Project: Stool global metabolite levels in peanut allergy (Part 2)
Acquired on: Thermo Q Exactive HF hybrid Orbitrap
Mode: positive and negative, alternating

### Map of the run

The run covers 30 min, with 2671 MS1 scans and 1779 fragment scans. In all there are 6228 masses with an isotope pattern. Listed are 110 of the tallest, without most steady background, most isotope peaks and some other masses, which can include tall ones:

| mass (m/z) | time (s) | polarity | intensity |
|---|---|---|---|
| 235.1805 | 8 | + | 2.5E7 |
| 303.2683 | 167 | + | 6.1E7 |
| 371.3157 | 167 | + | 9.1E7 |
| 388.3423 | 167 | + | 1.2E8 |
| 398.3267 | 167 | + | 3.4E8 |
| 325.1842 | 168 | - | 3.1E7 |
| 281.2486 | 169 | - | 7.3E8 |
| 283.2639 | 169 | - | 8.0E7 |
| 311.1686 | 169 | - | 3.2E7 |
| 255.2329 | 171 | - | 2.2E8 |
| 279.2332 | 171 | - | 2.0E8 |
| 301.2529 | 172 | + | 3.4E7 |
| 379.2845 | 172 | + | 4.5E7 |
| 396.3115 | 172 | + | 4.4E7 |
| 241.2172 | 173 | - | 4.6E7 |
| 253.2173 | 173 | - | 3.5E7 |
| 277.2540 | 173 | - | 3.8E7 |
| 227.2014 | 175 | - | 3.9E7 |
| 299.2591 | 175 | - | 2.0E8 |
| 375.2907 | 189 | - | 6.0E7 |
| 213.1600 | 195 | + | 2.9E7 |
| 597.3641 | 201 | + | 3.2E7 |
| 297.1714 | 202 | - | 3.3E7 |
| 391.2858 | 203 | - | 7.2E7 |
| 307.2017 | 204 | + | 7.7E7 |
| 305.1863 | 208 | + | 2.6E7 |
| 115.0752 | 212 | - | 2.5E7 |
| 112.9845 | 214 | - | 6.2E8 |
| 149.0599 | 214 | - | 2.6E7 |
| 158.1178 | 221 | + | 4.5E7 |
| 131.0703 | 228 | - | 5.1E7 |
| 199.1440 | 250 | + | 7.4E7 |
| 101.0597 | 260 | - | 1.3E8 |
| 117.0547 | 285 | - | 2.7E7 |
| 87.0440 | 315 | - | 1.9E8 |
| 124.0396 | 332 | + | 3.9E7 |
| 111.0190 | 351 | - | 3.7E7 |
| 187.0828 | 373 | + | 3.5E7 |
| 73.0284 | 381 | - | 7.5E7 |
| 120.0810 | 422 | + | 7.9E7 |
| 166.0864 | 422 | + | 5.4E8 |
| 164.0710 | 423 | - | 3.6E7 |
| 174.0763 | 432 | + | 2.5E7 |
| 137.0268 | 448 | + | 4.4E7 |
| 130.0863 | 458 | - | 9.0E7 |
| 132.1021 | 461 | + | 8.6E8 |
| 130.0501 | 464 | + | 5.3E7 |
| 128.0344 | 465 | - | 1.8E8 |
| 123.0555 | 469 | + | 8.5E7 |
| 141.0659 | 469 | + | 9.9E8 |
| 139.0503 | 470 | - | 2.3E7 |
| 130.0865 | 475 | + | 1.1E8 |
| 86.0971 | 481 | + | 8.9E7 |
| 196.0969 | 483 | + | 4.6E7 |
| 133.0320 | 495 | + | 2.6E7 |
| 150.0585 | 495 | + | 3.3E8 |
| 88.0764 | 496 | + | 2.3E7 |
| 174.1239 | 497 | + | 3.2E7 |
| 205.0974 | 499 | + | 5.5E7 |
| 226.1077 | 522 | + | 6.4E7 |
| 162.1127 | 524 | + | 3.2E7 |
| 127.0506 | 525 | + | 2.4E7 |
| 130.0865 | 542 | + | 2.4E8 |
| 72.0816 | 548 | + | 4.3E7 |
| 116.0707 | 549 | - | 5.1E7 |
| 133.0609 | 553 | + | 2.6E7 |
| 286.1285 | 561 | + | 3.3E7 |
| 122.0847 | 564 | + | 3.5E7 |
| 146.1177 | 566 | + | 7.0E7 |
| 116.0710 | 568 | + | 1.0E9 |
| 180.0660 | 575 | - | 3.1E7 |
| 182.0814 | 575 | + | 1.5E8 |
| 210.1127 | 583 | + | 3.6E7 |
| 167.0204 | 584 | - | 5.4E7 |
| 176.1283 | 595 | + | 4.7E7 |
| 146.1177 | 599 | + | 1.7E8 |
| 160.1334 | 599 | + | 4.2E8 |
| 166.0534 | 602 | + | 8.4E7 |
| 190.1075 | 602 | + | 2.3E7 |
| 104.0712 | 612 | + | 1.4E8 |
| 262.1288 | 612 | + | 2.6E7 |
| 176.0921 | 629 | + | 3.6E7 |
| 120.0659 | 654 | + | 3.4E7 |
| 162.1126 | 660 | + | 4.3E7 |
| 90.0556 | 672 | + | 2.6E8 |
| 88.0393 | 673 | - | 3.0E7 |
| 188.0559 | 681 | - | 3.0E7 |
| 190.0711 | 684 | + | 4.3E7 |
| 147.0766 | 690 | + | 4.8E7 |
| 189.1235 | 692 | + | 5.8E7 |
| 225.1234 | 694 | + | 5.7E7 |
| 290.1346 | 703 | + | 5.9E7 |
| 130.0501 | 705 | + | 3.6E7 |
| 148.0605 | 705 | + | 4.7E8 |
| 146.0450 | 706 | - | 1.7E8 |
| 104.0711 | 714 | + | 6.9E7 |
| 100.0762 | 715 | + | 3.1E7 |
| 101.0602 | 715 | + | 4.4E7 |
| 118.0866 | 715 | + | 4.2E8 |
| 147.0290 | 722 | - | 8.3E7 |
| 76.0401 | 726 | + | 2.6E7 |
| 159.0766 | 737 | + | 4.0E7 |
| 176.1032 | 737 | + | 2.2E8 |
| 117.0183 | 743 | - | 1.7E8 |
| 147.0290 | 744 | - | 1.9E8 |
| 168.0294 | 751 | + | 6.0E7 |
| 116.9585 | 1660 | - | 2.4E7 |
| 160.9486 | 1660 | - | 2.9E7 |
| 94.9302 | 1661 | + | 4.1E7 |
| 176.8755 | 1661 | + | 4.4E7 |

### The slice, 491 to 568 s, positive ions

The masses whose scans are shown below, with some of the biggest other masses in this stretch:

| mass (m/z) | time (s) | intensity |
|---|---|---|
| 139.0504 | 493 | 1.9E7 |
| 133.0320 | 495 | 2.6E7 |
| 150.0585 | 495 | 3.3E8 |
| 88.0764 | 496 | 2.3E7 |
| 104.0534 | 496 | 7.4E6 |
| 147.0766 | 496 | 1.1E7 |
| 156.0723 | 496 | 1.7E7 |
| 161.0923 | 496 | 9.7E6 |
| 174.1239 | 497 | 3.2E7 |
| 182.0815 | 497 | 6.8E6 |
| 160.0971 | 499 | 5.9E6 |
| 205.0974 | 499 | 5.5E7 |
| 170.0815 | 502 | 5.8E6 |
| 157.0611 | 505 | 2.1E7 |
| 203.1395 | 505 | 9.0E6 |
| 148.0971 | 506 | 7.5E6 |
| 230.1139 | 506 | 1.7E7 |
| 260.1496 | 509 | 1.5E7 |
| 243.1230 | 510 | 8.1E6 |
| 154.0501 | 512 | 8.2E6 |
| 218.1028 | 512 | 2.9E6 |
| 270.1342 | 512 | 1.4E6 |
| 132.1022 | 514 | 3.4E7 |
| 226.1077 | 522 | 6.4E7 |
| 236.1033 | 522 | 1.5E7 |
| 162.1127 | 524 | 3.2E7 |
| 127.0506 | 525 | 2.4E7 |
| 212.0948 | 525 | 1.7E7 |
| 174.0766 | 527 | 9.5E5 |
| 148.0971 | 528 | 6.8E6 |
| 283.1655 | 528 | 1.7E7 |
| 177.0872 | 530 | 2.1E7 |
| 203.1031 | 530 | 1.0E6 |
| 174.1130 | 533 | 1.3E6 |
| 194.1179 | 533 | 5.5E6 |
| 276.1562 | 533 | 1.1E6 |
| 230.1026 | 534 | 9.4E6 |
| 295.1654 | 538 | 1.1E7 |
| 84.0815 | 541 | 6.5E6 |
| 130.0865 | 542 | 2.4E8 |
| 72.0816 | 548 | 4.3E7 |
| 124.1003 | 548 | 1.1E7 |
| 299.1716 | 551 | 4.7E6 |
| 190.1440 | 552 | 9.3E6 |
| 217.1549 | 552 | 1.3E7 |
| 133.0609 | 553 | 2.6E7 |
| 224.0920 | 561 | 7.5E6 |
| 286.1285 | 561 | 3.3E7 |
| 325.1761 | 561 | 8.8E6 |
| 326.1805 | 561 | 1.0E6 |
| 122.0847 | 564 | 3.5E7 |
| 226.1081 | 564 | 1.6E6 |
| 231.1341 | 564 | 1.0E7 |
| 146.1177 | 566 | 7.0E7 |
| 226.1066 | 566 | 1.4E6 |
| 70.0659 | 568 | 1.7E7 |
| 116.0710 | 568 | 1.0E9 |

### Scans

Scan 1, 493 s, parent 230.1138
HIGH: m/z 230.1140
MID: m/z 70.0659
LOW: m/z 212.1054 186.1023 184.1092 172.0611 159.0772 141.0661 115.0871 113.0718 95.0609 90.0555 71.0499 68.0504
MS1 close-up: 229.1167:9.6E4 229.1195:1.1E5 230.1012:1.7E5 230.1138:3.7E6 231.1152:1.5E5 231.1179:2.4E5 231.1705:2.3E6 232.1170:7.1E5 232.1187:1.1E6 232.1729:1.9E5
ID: The ion is C9H16N3O4+.
Fragment ions:
- 230.1140 C9H16N3O4+ precursor
- 184.1092 C8H14N3O2+ loss of CH2O2
- 172.0611 C7H10NO4+ loss of C2H6N2
- 159.0772 C6H11N2O3+ loss of C3H5NO
- 141.0661 C6H9N2O2+ loss of C3H7NO2
- 115.0871 C5H11N2O+
- 113.0718 C5H9N2O+
- 90.0555 C3H8NO2+
- 71.0499 C4H7O+
- 70.0659 C4H8N+
- 68.0504 C4H6N+

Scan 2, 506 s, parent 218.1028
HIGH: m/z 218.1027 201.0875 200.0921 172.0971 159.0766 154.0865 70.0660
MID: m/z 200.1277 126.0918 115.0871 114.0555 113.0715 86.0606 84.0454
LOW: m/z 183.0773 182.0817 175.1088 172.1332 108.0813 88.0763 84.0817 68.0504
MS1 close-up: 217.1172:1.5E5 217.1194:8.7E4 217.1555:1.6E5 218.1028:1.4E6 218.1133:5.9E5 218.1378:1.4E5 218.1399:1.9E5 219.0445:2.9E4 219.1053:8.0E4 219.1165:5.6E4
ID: Likely formula C9H15NO5 ([M+H]+, ion C9H16NO5+).
Fragment ions:
- 218.1027 C9H16NO5+ precursor
- 200.0921 C9H14NO4+ loss of H2O
- 182.0817 C9H12NO3+ loss of 2 H2O
- 172.0971 C8H14NO3+ loss of CH2O2
- 154.0865 C8H12NO2+ loss of CH2O2 + H2O
- 126.0918 C7H12NO+ loss of C2H4O4
- 114.0555 C5H8NO2+
- 108.0813 C7H10N+
- 88.0763 C4H10NO+
- 86.0606 C4H8NO+
- 84.0817 C5H10N+
- 84.0454 C4H6NO+
- 70.0660 C4H8N+

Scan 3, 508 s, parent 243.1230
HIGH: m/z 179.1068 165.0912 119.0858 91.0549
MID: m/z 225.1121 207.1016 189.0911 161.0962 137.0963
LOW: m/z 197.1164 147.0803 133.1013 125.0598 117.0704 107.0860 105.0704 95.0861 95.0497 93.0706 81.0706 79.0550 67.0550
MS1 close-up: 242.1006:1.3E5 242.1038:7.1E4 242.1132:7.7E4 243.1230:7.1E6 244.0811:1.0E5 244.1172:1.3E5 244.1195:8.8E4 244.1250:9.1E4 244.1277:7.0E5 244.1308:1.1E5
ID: The ion is C12H19O5+.
Fragment ions:
- 225.1121 C12H17O4+ loss of H2O
- 207.1016 C12H15O3+ loss of 2 H2O
- 189.0911 C12H13O2+ loss of 3 H2O
- 179.1068 C11H15O2+ loss of CH2O2 + H2O
- 165.0912 C10H13O2+ loss of C2H6O3
- 161.0962 C11H13O+
- 137.0963 C9H13O+
- 133.1013 C10H13+
- 119.0858 C9H11+
- 117.0704 C9H9+
- 105.0704 C8H9+
- 91.0549 C7H7+
- 79.0550 C6H7+
- 67.0550 C5H7+

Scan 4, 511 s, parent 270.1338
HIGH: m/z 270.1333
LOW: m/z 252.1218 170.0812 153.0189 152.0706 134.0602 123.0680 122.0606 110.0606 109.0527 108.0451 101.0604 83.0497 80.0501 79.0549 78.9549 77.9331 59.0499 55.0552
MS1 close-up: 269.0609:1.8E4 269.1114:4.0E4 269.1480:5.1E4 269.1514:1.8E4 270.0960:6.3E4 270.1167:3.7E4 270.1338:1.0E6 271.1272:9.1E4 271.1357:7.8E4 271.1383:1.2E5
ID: Tentative composition C13H20NO5+.
Fragment ions:
- 270.1333 C13H20NO5+ precursor
- 170.0812 C8H12NO3+
- 153.0189 C7H5O4+
- 152.0706 C8H10NO2+
- 134.0602 C8H8NO+
- 122.0606 C7H8NO+
- 110.0606 C6H8NO+
- 109.0527 C6H7NO+•
- 108.0451 C6H6NO+
- 101.0604 C5H9O2+
- 83.0497 C5H7O+
- 80.0501 C5H6N+
- 79.0549 C6H7+
- 59.0499 C3H7O+
- 55.0552 C4H7+

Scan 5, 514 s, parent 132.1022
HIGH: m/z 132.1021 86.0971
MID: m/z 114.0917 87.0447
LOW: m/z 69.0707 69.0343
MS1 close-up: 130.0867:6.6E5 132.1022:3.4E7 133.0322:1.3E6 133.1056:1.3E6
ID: Likely formula C6H13NO2 ([M+H]+, ion C6H14NO2+).
Fragment ions:
- 132.1021 C6H14NO2+ precursor
- 114.0917 C6H12NO+ loss of H2O
- 87.0447 C4H7O2+ loss of C2H7N
- 86.0971 C5H12N+ loss of CH2O2
- 69.0707 C5H9+ loss of CH5NO2

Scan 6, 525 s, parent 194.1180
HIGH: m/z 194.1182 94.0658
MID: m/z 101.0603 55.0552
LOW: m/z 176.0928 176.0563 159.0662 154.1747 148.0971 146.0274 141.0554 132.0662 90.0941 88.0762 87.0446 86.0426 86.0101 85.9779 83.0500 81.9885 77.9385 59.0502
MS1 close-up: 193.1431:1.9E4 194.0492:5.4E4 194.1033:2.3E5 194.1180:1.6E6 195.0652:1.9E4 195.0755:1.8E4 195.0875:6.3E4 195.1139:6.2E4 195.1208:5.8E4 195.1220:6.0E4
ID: The ion is C11H16NO2+.
Fragment ions:
- 194.1182 C11H16NO2+ precursor
- 101.0603 C5H9O2+ loss of C6H7N
- 94.0658 C6H8N+
- 59.0502 C3H7O+
- 55.0552 C4H7+

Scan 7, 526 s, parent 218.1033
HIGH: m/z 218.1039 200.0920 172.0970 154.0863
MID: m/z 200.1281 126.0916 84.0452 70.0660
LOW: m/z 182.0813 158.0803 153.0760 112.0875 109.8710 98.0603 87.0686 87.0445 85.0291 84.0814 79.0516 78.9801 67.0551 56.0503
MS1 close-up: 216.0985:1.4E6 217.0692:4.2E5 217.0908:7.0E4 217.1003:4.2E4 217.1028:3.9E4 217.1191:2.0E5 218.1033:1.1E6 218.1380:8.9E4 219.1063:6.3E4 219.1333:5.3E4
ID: Likely formula C9H15NO5 ([M+H]+, ion C9H16NO5+).
Fragment ions:
- 218.1039 C9H16NO5+ precursor
- 200.0920 C9H14NO4+ loss of H2O
- 182.0813 C9H12NO3+ loss of 2 H2O
- 172.0970 C8H14NO3+ loss of CH2O2
- 154.0863 C8H12NO2+ loss of CH2O2 + H2O
- 126.0916 C7H12NO+ loss of C2H4O4
- 84.0452 C4H6NO+
- 70.0660 C4H8N+

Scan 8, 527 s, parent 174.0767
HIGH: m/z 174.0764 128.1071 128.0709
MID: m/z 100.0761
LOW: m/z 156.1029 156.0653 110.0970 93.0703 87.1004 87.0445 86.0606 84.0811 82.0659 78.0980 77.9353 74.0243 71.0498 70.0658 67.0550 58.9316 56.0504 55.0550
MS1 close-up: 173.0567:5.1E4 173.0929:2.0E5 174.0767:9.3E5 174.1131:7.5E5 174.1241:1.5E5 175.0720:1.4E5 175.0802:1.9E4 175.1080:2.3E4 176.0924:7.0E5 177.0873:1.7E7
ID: Likely formula C7H11NO4 ([M+H]+, ion C7H12NO4+).
Chance of each structure for C7H11NO4 [M+H]+:
- 2,6-Piperidinedicarboxylic acid, O=C(O)C1CCCC(C(=O)O)N1 (13%)
- none of these (87%)
Fragment ions:
- 174.0764 C7H12NO4+ precursor
- 128.0709 C6H10NO2+ loss of CH2O2
- 100.0761 C5H10NO+ loss of C2H2O3
- 84.0811 C5H10N+ loss of C2H2O4
- 82.0659 C5H8N+ loss of C2H4O4
- 71.0498 C4H7O+
- 70.0658 C4H8N+

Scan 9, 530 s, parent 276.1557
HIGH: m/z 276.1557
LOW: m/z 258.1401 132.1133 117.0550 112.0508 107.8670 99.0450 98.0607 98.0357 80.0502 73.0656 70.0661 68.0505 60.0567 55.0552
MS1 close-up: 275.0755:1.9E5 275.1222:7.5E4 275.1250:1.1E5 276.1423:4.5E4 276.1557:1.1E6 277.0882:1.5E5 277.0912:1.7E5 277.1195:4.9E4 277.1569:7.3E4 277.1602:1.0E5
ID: Ranked ion formulas (unconfirmed): C11H22N3O5+, score 0.80. Top candidate: [M+H]+ of C11H21N3O5. Assuming C11H22N3O5+: fragment formulas: 132.1133 C5H14N3O+, 117.0550 C5H9O3+, 112.0508 C4H6N3O+, 99.0450 C5H7O2+, 98.0607 C5H8NO+, 98.0357 C3H4N3O+, 80.0502 C5H6N+, 73.0656 C4H9O+, 70.0661 C4H8N+, 68.0505 C4H6N+, 55.0552 C4H7+.

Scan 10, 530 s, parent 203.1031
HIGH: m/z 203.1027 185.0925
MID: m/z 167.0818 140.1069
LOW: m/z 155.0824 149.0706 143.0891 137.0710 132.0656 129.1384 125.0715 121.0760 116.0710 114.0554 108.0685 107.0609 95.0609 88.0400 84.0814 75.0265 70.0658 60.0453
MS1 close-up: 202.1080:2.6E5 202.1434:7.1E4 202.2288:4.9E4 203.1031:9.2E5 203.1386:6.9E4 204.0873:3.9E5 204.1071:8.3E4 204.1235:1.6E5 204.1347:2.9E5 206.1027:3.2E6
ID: Likely formula C8H14N2O4 ([M+H]+, ion C8H15N2O4+).
Fragment ions:
- 203.1027 C8H15N2O4+ precursor
- 185.0925 C8H13N2O3+ loss of H2O
- 167.0818 C8H11N2O2+ loss of 2 H2O
- 155.0824 C7H11N2O2+ loss of CH4O2
- 149.0706 C8H9N2O+ loss of 3 H2O
- 137.0710 C7H9N2O+
- 132.0656 C5H10NO3+ loss of C3H5NO
- 125.0715 C6H9N2O+ loss of C2H6O3
- 121.0760 C7H9N2+
- 116.0710 C5H10NO2+ loss of C3H5NO2
- 114.0554 C5H8NO2+ loss of C3H7NO2
- 107.0609 C6H7N2+
- 95.0609 C5H7N2+
- 88.0400 C3H6NO2+
- 84.0814 C5H10N+
- 70.0658 C4H8N+
- 60.0453 C2H6NO+

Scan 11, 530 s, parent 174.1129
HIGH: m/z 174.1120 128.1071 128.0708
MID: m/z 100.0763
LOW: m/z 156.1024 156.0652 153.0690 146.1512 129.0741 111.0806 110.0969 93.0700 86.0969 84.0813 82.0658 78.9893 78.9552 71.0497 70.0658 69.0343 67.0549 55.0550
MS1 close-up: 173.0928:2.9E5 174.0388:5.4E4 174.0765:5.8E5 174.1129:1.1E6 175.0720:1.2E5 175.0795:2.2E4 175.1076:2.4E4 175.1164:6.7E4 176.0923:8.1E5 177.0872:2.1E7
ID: Likely formula C8H15NO3 ([M+H]+, ion C8H16NO3+).
Chance of each structure for C8H15NO3 [M+H]+:
- 1-(3-hydroxypropyl)pyrrolidine-2-carboxylic acid, O=C(O)C1CCCN1CCCO (35%)
- 1-(1-hydroxypropan-2-yl)pyrrolidine-2-carboxylic acid, CC(CO)N1CCCC1C(=O)O (4%)
- none of these (61%)
Fragment ions:
- 174.1120 C8H16NO3+ precursor
- 156.1024 C8H14NO2+ loss of H2O
- 128.1071 C7H14NO+ loss of CH2O2
- 128.0708 C6H10NO2+ loss of C2H6O
- 110.0969 C7H12N+ loss of CH2O2 + H2O
- 100.0763 C5H10NO+ loss of C3H6O2
- 84.0813 C5H10N+ loss of C3H6O3
- 82.0658 C5H8N+ loss of C3H8O3
- 71.0497 C4H7O+
- 70.0658 C4H8N+
- 67.0549 C5H7+
- 55.0550 C4H7+

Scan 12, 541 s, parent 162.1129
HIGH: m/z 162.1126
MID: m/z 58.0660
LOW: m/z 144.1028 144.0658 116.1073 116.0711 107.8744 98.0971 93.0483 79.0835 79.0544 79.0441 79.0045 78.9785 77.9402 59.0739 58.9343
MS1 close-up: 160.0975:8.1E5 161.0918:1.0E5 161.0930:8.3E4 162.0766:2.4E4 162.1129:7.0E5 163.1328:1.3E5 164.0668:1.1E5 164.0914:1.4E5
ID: The ion is C7H16NO3+.
Fragment ions:
- 162.1126 C7H16NO3+ precursor
- 144.1028 C7H14NO2+ loss of H2O
- 116.1073 C6H14NO+ loss of CH2O2
- 116.0711 C5H10NO2+ loss of C2H6O
- 58.0660 C3H8N+

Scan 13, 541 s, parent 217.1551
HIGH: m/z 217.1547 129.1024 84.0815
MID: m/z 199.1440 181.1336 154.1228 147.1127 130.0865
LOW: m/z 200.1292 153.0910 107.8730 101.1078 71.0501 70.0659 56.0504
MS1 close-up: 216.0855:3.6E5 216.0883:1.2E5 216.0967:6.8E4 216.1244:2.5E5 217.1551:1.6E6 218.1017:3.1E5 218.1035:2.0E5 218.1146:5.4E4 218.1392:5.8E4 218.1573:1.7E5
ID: Putatively Lys-C4:0 (C10H20N2O3, [M+H]+): CCCC(=O)NC(CCCCN)C(=O)O Alternative with the same formula: C4:0 N-Acyl Lysine (CCCC(=O)NCCCCC(N)C(=O)O).
Fragment ions:
- 217.1547 C10H21N2O3+ precursor
- 200.1292 C10H18NO3+ loss of NH3
- 199.1440 C10H19N2O2+ loss of H2O
- 181.1336 C10H17N2O+ loss of 2 H2O
- 154.1228 C9H16NO+ loss of CH5NO2
- 147.1127 C6H15N2O2+ loss of C4H6O
- 130.0865 C6H12NO2+ loss of C4H9NO
- 129.1024 C6H13N2O+ loss of C4H8O2
- 101.1078 C5H13N2+
- 84.0815 C5H10N+
- 71.0501 C4H7O+
- 56.0504 C3H6N+

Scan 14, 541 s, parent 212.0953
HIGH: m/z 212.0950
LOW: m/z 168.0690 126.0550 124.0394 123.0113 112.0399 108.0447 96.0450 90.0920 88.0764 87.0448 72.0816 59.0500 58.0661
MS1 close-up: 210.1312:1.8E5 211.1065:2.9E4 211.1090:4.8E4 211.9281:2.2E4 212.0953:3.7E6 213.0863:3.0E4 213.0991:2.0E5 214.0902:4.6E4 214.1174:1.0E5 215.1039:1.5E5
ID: The ion is C7H18NO4S+.
Fragment ions:
- 212.0950 C7H18NO4S+ precursor
- 168.0690 C5H14NO3S+ loss of C2H4O
- 126.0550 C6H8NO2+
- 123.0113 C3H7O3S+ loss of C4H11NO
- 112.0399 C5H6NO2+
- 108.0447 C6H6NO+
- 96.0450 C5H6NO+
- 90.0920 C4H12NO+
- 88.0764 C4H10NO+
- 87.0448 C4H7O2+
- 72.0816 C4H10N+
- 59.0500 C3H7O+
- 58.0661 C3H8N+

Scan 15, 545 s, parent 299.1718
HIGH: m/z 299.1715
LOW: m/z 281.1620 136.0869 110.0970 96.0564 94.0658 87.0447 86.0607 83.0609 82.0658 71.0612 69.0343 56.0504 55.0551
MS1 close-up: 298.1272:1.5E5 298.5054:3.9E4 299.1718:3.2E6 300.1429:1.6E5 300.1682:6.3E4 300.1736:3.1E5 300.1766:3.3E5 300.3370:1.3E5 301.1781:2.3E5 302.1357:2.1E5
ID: C13H23N4O4+ fits the precursor's mass; [M+H]+ of C13H22N4O4. Structure not assigned.
Fragment ions:
- 299.1715 C13H23N4O4+ precursor
- 281.1620 C13H21N4O3+ loss of H2O
- 136.0869 C7H10N3+
- 110.0970 C7H12N+
- 96.0564 C4H6N3+
- 94.0658 C6H8N+
- 87.0447 C4H7O2+
- 86.0607 C4H8NO+
- 83.0609 C4H7N2+
- 82.0658 C5H8N+
- 71.0612 C3H7N2+
- 69.0343 C4H5O+
- 56.0504 C3H6N+
- 55.0551 C4H7+

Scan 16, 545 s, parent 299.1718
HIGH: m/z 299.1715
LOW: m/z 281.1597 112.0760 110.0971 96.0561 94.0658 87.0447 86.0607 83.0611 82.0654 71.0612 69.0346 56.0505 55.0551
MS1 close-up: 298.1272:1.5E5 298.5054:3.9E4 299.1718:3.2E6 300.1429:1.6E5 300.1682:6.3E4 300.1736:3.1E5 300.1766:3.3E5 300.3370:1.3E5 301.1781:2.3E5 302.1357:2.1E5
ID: Formula only (level 4): C13H22N4O4, [M+H]+.
Fragment ions:
- 299.1715 C13H23N4O4+ precursor
- 281.1597 C13H21N4O3+ loss of H2O
- 112.0760 C6H10NO+
- 110.0971 C7H12N+
- 96.0561 C4H6N3+
- 94.0658 C6H8N+
- 87.0447 C4H7O2+
- 86.0607 C4H8NO+
- 83.0611 C4H7N2+
- 82.0654 C5H8N+
- 71.0612 C3H7N2+
- 69.0346 C4H5O+
- 56.0505 C3H6N+
- 55.0551 C4H7+

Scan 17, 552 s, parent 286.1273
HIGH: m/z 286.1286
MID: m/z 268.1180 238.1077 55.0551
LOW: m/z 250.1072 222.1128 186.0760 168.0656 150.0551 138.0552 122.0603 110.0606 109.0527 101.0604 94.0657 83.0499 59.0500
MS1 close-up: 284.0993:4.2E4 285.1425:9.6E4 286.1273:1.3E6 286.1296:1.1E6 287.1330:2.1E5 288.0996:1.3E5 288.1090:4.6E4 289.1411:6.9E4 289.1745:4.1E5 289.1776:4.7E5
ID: Ion C13H20NO6+; neutral C13H19NO6, RDBE 5; structure open.
Fragment ions:
- 286.1286 C13H20NO6+ precursor
- 268.1180 C13H18NO5+ loss of H2O
- 250.1072 C13H16NO4+ loss of 2 H2O
- 238.1077 C12H16NO4+ loss of CH4O2
- 222.1128 C12H16NO3+ loss of CH2O2 + H2O
- 186.0760 C8H12NO4+
- 168.0656 C8H10NO3+
- 150.0551 C8H8NO2+
- 138.0552 C7H8NO2+
- 122.0603 C7H8NO+
- 110.0606 C6H8NO+
- 109.0527 C6H7NO+•
- 101.0604 C5H9O2+
- 94.0657 C6H8N+
- 83.0499 C5H7O+
- 59.0500 C3H7O+
- 55.0551 C4H7+

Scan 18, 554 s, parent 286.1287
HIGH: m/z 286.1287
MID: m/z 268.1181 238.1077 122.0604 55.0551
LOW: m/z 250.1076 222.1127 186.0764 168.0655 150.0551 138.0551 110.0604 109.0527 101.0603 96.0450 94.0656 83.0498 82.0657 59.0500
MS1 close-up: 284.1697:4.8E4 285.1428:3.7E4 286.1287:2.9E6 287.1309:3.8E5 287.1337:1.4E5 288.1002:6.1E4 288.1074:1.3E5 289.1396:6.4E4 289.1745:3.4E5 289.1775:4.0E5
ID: Formula only (level 4): C13H19NO6, [M+H]+.
Fragment ions:
- 286.1287 C13H20NO6+ precursor
- 268.1181 C13H18NO5+ loss of H2O
- 250.1076 C13H16NO4+ loss of 2 H2O
- 238.1077 C12H16NO4+ loss of CH4O2
- 222.1127 C12H16NO3+ loss of CH2O2 + H2O
- 186.0764 C8H12NO4+
- 168.0655 C8H10NO3+
- 150.0551 C8H8NO2+
- 138.0551 C7H8NO2+
- 122.0604 C7H8NO+
- 110.0604 C6H8NO+
- 109.0527 C6H7NO+•
- 101.0603 C5H9O2+
- 96.0450 C5H6NO+
- 94.0656 C6H8N+
- 83.0498 C5H7O+
- 82.0657 C5H8N+
- 59.0500 C3H7O+
- 55.0551 C4H7+

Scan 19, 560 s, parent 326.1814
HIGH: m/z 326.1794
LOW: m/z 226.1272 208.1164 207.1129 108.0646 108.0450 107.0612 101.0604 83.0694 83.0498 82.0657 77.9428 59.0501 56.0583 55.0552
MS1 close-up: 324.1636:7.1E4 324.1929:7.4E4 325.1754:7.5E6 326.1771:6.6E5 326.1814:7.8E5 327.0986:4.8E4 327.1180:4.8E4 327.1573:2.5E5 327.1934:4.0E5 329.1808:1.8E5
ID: Low-mass fragments fit 108.0450 C6H6NO+, 101.0604 C5H9O2+, 83.0498 C5H7O+, 82.0657 C5H8N+, 59.0501 C3H7O+, 55.0552 C4H7+.

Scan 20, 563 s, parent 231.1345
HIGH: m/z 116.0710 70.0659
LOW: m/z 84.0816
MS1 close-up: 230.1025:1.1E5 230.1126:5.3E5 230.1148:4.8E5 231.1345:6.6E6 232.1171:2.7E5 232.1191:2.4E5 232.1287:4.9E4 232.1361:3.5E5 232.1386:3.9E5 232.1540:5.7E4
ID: The ion is C10H19N2O4+.
Fragment ions:
- 116.0710 C5H10NO2+
- 70.0659 C4H8N+

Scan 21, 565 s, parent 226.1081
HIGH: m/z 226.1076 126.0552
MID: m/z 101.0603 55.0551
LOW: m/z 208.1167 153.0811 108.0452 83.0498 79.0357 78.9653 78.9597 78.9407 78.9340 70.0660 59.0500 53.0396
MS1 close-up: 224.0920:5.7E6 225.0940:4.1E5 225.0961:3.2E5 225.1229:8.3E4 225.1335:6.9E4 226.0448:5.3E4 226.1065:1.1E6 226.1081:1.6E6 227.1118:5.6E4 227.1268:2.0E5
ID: Likely formula C11H15NO4 ([M+H]+, ion C11H16NO4+).
Chance of each structure for C11H15NO4 [M+H]+:
- 5-(3-hydroxy-2-methyl-4-oxo-1-pyridinyl)pentanoic acid, Cc1c(O)c(=O)ccn1CCCCC(=O)O (17%)
- Cc1cc(O)cc(=O)n1CCCCC(=O)O (in silico) (6%)
- none of these (77%)
Fragment ions:
- 226.1076 C11H16NO4+ precursor
- 126.0552 C6H8NO2+
- 101.0603 C5H9O2+
- 83.0498 C5H7O+
- 59.0500 C3H7O+
- 55.0551 C4H7+

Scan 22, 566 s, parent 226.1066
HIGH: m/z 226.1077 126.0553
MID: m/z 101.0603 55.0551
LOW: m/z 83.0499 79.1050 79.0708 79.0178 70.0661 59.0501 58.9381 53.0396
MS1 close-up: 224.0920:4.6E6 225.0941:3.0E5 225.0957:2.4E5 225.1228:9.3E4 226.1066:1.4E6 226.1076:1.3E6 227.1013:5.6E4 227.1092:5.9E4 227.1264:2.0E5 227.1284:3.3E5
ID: Likely formula C11H15NO4 ([M+H]+, ion C11H16NO4+).
Chance of each structure for C11H15NO4 [M+H]+:
- 5-(3-hydroxy-2-methyl-4-oxo-1-pyridinyl)pentanoic acid, Cc1c(O)c(=O)ccn1CCCCC(=O)O (17%)
- Cc1cc(O)cc(=O)n1CCCCC(=O)O (in silico) (6%)
- none of these (77%)
Fragment ions:
- 226.1077 C11H16NO4+ precursor
- 126.0553 C6H8NO2+
- 101.0603 C5H9O2+
- 83.0499 C5H7O+
- 59.0501 C3H7O+
- 55.0551 C4H7+

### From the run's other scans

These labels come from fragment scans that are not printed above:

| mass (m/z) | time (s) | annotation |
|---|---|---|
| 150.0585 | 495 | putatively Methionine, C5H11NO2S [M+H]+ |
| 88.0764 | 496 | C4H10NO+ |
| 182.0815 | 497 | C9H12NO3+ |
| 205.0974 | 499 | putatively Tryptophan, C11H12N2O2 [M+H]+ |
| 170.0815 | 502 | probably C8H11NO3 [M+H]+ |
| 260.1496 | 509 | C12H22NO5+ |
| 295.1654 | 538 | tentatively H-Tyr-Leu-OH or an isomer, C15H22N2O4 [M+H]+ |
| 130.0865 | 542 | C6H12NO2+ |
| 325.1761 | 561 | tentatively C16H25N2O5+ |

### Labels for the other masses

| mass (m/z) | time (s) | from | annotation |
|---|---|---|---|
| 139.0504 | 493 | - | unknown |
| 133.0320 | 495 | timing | probably [M+H-NH3]+ of the molecule that gives 150.0585 (putatively Methionine) |
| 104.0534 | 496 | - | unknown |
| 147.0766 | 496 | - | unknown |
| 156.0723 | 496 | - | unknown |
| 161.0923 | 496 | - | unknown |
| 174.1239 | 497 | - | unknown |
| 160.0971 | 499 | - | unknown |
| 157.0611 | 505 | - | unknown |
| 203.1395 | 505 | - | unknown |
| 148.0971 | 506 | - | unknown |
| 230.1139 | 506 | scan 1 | C9H16N3O4+ |
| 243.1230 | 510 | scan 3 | C12H19O5+ |
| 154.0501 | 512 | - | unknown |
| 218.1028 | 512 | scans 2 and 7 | probably C9H15NO5 [M+H]+ |
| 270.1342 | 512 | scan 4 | tentatively C13H20NO5+ |
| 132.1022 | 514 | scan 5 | probably C6H13NO2 [M+H]+ |
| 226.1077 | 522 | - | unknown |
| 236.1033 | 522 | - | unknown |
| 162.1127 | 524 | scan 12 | C7H16NO3+ |
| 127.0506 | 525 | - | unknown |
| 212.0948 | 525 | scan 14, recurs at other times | C7H18NO4S+ (perhaps background, or a peak's tail) |
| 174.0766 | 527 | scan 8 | probably C7H11NO4 [M+H]+ |
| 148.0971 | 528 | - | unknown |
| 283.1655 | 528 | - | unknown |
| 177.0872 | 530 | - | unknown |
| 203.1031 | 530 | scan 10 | probably C8H14N2O4 [M+H]+ |
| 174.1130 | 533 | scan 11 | probably C8H15NO3 [M+H]+ |
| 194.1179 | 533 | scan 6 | C11H16NO2+ |
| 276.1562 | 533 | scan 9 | unknown |
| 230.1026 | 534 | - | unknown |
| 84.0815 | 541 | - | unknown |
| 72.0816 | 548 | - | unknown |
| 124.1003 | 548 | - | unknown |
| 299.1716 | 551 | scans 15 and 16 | probably C13H22N4O4 [M+H]+ |
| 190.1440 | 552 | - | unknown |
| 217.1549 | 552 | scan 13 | putatively Lys-C4:0 or an isomer, C10H20N2O3 [M+H]+ |
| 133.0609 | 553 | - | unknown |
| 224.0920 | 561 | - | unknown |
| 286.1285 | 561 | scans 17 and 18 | probably C13H19NO6 [M+H]+ |
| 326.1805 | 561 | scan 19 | unknown |
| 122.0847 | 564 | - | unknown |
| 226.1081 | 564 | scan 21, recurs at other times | probably C11H15NO4 [M+H]+ (perhaps background, or a peak's tail) |
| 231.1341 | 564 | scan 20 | C10H19N2O4+ |
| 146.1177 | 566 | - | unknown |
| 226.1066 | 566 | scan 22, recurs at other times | probably C11H15NO4 [M+H]+ (perhaps background, or a peak's tail) |
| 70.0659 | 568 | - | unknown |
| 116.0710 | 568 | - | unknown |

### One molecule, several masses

- At 495 s, 2 masses probably come from one molecule, putatively Methionine (C5H11NO2S): 150.0585 [M+H]+ and 133.0320 [M+H-NH3]+.